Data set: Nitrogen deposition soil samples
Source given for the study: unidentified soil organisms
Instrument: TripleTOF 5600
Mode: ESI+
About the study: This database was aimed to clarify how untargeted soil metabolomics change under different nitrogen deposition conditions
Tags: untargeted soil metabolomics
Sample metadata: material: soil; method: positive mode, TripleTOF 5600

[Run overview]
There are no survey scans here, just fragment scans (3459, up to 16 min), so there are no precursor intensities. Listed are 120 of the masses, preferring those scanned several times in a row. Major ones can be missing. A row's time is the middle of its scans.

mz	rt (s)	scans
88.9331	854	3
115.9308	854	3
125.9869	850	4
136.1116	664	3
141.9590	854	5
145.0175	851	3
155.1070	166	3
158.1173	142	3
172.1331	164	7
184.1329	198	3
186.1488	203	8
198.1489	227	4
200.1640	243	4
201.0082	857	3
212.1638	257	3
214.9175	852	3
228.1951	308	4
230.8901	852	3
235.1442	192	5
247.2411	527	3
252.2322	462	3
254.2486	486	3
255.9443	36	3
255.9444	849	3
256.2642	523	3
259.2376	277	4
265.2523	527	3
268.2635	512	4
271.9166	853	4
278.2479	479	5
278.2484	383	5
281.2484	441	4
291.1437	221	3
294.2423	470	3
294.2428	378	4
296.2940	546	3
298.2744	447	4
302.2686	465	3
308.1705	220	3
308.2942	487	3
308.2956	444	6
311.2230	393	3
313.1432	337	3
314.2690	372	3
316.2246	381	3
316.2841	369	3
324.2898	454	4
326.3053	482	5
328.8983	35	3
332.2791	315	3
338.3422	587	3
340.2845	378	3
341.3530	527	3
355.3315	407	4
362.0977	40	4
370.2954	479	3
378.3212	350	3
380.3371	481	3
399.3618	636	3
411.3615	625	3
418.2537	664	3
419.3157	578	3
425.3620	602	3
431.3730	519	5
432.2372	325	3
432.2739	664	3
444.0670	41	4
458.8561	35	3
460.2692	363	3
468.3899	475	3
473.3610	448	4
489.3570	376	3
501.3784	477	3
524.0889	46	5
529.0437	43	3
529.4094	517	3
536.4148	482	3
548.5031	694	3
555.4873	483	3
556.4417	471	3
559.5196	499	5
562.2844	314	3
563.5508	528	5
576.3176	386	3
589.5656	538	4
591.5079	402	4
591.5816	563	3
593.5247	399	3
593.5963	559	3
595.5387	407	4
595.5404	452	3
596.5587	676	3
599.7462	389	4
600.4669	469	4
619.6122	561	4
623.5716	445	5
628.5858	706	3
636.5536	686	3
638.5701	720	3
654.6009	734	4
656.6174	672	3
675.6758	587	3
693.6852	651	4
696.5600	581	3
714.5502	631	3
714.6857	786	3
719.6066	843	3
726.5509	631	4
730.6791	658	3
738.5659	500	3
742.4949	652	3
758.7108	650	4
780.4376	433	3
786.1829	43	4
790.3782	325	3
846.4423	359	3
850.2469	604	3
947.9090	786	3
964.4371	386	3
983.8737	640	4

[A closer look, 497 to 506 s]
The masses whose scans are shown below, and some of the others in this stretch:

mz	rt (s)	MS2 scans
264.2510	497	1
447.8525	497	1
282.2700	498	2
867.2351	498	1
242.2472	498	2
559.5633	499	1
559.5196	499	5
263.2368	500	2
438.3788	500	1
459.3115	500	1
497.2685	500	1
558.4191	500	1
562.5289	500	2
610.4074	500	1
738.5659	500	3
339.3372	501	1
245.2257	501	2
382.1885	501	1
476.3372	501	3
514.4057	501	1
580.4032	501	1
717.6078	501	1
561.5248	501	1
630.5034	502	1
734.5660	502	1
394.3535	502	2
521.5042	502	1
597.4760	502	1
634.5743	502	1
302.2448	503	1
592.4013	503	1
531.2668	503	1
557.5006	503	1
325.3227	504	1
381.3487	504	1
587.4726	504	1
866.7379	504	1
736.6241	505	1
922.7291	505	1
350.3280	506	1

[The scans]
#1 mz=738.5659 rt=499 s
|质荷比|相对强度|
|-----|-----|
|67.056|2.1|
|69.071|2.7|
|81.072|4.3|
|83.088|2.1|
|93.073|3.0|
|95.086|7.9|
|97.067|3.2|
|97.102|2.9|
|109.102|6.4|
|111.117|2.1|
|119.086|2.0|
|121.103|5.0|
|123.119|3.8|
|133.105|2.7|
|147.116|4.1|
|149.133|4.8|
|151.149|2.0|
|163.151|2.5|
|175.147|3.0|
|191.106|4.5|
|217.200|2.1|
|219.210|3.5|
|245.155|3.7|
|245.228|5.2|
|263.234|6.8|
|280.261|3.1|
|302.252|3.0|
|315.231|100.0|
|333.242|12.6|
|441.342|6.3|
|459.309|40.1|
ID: Low-mass fragments fit 109.102 C8H13+, 95.086 C7H11+.

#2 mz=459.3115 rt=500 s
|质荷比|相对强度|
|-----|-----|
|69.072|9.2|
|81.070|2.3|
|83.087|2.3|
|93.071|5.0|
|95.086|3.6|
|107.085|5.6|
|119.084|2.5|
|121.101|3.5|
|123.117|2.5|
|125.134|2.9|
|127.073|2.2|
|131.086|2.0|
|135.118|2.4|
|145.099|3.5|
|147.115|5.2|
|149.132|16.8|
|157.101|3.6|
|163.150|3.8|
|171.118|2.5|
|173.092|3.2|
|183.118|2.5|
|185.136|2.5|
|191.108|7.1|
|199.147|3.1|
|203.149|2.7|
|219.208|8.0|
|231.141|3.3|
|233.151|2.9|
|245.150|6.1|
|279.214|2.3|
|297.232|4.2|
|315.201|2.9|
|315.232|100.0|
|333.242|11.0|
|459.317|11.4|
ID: [M+H]+ of C28H42O5; a weak lead is Chaxine B, CC(C)C(C)C=CC(C)C1CCC2C(=CC(=O)OC3(C)CCC(O)CC3=O)C(=O)CCC21C or something close to it. Likely class: Prenol lipids.
Ranked candidates for C28H42O5 [M+H]+:
- Chaxine B, CC(C)C(C)C=CC(C)C1CCC2C(=CC(=O)OC3(C)CCC(O)CC3=O)C(=O)CCC21C 41%
- CC(C)C(C)C=CC(C)C1CCC2C(=CC(=O)OC3CCC(C)(O)C(=O)C3)C(=O)CCC21C 16%
- not listed 43%
Peaks:
- 93.071: C7H9+
- 107.085: C8H11+
- 149.132: C11H17+
- 191.108: C12H15O2+
- 315.232: C21H31O2+
- 333.242: C21H33O3+

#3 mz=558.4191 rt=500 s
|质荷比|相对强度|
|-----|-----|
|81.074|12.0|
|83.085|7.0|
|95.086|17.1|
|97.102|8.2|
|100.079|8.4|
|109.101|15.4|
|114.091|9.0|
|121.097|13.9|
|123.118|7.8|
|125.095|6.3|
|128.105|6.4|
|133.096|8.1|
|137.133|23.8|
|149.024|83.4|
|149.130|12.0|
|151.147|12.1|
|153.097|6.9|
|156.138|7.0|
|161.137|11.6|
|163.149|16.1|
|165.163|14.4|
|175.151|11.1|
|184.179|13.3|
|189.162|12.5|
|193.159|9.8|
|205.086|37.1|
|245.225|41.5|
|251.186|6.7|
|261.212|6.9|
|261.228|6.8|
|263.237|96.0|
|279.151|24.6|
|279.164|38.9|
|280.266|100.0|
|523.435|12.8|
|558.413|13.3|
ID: Low-mass fragments fit 163.149 C12H19+, 137.133 C10H17+, 123.118 C9H15+, 121.097 C4H13N2O2+, 109.101 C8H13+, 97.102 C7H13+, 95.086 C7H11+, 83.085 C6H11+.

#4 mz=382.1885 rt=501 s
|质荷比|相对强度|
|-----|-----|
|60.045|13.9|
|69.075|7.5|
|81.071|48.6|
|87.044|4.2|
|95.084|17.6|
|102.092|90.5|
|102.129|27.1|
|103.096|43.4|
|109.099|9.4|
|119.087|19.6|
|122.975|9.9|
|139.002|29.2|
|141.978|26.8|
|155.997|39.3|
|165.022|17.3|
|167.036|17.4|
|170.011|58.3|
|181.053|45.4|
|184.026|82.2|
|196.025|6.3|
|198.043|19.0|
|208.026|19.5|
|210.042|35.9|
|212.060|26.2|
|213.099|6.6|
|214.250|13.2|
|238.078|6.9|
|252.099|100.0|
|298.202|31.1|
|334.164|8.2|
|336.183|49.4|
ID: Mass differences fit CH2O2 to 336.183. Low-mass fragments fit 119.087 C9H11+, 102.129 C6H16N+, 81.071 C6H9+, 60.045 C2H6NO+.

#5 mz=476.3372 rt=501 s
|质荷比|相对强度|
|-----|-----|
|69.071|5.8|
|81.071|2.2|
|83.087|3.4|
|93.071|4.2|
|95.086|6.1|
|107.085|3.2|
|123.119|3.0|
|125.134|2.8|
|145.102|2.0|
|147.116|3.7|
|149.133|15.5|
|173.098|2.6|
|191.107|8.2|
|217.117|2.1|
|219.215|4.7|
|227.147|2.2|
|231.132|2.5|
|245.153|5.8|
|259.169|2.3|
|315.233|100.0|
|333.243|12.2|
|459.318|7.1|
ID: Comes out with scan 2, and the two masses fit one molecule, C28H42O5, as [M+H]+ there and [M+NH4]+ here. [M+NH4]+ of C28H42O5; a weak lead is Chaxine B, CC(C)C(C)C=CC(C)C1CCC2C(=CC(=O)OC3(C)CCC(O)CC3=O)C(=O)CCC21C or something close to it.
Ranked candidates for C28H42O5 [M+NH4]+:
- Chaxine B, CC(C)C(C)C=CC(C)C1CCC2C(=CC(=O)OC3(C)CCC(O)CC3=O)C(=O)CCC21C 41%
- CC(C)C(C)C=CC(C)C1CCC2C(=CC(=O)OC3CCC(C)(O)C(=O)C3)C(=O)CCC21C 6%
- not listed 53%
Peaks:
- 69.071: C5H9+
- 93.071: C7H9+
- 95.086: C7H11+
- 149.133: C11H17+
- 191.107: C12H15O2+
- 245.153: C16H21O2+
- 315.233: C21H31O2+
- 333.243: C21H33O3+

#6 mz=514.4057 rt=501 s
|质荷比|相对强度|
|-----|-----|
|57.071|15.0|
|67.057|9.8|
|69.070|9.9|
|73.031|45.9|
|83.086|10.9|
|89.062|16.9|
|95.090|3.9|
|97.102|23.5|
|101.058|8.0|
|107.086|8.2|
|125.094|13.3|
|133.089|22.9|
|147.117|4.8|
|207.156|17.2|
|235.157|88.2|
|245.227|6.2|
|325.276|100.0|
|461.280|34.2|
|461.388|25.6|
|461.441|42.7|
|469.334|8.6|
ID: Low-mass fragments fit 107.086 C8H11+, 97.102 C7H13+, 83.086 C6H11+, 69.070 C5H9+.

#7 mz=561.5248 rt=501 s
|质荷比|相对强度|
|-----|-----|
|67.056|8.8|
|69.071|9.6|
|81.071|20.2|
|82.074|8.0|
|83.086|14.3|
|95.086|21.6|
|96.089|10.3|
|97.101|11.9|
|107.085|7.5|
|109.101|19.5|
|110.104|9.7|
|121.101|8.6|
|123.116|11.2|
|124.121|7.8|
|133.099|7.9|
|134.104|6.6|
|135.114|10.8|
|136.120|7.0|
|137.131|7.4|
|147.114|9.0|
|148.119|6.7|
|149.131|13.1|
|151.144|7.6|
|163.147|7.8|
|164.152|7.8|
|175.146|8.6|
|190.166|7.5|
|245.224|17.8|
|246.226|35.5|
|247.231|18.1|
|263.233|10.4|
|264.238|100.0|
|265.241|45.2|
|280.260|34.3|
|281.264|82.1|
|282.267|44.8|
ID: Ion formula probably C36H67N2O2+. What was isolated is the M+2 isotope of that ion.

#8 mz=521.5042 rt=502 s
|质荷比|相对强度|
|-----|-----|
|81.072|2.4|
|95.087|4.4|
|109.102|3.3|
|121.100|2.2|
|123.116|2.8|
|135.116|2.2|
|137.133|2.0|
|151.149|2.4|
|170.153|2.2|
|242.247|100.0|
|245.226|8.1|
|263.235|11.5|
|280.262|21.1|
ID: Ranked ion formulas (unconfirmed): C33H65N2O2+, score 0.63. If C33H65N2O2+: fragments: 245.226 C18H29+, 242.247 C15H32NO+, 95.087 C7H11+.

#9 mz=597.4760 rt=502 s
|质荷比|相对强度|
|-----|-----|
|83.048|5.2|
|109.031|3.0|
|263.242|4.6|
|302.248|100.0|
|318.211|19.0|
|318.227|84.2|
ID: The ion is C36H66KN2O2+. Another ion of the same compound would help confirm this.

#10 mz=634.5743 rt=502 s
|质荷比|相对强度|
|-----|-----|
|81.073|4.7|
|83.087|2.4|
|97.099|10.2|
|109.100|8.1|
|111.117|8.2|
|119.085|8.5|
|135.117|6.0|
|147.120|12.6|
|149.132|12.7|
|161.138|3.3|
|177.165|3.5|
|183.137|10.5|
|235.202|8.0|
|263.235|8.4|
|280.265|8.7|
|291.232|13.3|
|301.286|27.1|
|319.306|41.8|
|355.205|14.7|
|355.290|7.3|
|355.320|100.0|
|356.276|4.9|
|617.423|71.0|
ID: Low-mass fragments fit 135.117 C10H15+, 111.117 C8H15+.

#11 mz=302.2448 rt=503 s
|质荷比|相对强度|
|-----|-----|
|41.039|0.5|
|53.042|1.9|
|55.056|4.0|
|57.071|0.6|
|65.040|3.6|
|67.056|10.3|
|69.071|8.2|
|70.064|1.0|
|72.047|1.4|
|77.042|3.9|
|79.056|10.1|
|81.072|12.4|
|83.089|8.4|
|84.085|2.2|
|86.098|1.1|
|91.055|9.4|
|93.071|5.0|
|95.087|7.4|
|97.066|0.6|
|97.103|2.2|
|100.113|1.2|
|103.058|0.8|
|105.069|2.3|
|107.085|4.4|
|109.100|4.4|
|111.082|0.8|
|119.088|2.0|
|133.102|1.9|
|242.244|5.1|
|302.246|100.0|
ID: The ion is C18H33NNaO+. Another ion of the same compound would help confirm this.

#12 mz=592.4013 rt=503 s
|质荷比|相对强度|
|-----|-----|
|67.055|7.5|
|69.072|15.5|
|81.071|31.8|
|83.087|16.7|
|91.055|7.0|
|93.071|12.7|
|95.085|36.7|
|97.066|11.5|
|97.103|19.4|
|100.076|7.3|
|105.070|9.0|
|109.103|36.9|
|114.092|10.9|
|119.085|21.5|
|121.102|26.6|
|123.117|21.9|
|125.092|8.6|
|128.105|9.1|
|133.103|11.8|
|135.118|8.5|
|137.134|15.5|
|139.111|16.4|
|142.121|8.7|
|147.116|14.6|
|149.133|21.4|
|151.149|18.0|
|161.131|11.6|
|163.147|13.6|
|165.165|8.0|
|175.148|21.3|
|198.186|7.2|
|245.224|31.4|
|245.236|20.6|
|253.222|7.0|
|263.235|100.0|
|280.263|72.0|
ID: Low-mass fragments fit 165.165 C12H21+, 151.149 C11H19+, 149.133 C11H17+, 137.134 C10H17+, 135.118 C10H15+, 133.103 C10H13+, 123.117 C9H15+, 121.102 C9H13+, 114.092 C6H12NO+, 109.103 C8H13+, 105.070 C8H9+, 97.066 C6H9O+, 95.085 C7H11+, 93.071 C7H9+, 91.055 C7H7+, 81.071 C6H9+, 67.055 C5H7+.

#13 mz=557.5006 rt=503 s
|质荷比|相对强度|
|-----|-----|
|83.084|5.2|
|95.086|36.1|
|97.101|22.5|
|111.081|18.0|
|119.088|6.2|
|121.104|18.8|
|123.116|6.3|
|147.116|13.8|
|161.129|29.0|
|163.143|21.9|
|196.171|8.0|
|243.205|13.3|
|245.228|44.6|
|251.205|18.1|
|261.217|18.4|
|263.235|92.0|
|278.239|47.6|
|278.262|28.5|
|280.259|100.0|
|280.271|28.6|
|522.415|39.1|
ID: Low-mass fragments fit 97.101 C7H13+, 95.086 C7H11+.

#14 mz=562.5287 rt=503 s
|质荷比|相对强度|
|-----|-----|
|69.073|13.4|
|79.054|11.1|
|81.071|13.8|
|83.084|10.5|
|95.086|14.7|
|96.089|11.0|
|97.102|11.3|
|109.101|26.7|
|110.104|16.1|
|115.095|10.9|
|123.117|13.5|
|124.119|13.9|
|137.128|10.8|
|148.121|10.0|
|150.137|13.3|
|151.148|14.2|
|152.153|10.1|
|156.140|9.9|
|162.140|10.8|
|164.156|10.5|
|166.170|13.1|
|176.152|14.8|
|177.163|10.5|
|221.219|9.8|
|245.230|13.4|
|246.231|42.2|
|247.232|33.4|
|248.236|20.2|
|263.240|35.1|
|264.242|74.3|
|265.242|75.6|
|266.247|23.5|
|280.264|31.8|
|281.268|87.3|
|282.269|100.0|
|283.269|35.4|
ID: Low-mass fragments fit 156.140 C9H18NO+, 151.148 C11H19+, 97.102 C7H13+, 95.086 C7H11+, 81.071 C6H9+.

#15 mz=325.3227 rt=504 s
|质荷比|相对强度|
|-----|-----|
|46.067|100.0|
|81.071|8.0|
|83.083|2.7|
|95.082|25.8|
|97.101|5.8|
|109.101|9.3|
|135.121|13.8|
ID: Low-mass fragments fit 97.101 C7H13+, 81.071 C6H9+.

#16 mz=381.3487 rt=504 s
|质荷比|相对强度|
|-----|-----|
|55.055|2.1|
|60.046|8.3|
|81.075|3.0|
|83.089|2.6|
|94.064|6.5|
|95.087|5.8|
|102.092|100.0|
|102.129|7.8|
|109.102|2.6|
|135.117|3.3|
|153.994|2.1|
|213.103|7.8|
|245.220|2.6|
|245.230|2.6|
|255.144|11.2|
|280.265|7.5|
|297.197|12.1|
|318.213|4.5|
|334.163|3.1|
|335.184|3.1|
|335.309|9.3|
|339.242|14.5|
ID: Low-mass fragments fit 102.129 C6H16N+, 95.087 C7H11+. Ranked ion formulas (unconfirmed): C23H45N2O2+, score 0.25.

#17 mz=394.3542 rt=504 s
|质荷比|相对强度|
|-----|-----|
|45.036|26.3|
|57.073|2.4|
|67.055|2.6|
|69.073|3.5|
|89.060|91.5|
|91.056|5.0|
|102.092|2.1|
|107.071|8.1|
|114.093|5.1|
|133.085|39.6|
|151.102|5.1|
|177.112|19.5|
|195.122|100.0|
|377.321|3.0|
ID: [M+NH4]+ of C21H44O5; a weak lead is 2-[2-[2-(2-tridecoxyethoxy)ethoxy]ethoxy]ethanol, CCCCCCCCCCCCCOCCOCCOCCOCCO or something close to it.
Peaks:
- 107.071: C4H11O3+
- 195.122: C8H19O5+

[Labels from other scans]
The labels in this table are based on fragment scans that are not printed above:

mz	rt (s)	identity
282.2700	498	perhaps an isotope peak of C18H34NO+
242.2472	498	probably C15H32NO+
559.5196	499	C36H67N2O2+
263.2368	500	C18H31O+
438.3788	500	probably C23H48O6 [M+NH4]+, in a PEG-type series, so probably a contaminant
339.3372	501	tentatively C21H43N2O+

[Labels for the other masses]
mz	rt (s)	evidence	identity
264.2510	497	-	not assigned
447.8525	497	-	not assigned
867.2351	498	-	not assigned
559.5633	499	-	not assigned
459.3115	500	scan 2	tentatively Chaxine B or an isomer, C28H42O5 [M+H]+
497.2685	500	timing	probably [M+K]+ of the molecule that gives 459.3115 (tentatively Chaxine B or an isomer)
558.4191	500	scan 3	not assigned
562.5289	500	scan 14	not assigned
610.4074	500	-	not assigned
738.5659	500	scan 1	not assigned
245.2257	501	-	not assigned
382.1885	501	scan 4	not assigned
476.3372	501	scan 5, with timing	probably [M+NH4]+ of the molecule that gives 459.3115 (tentatively Chaxine B or an isomer)
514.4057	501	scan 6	not assigned
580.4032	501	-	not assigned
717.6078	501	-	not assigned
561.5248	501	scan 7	perhaps an isotope peak of C36H67N2O2+
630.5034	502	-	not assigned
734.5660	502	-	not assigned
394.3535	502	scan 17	tentatively 2-[2-[2-(2-tridecoxyethoxy)ethoxy]ethoxy]ethanol or an isomer, C21H44O5 [M+NH4]+, usually a lab contaminant
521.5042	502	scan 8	not assigned
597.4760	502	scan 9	probably C36H66KN2O2+
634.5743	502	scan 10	not assigned
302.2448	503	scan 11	probably C18H33NNaO+
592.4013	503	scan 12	not assigned
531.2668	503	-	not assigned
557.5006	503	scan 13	not assigned
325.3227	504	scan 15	not assigned
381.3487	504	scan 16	not assigned
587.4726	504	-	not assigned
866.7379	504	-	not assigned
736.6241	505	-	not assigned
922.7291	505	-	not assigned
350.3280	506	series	likely a PEG-type polymer or detergent, one of a series 44.026 Da apart in neutral mass

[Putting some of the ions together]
- At 500 s, 3 masses probably come from one molecule, tentatively Chaxine B or an isomer (C28H42O5): 459.3115 [M+H]+, 476.3372 [M+NH4]+ and 497.2685 [M+K]+.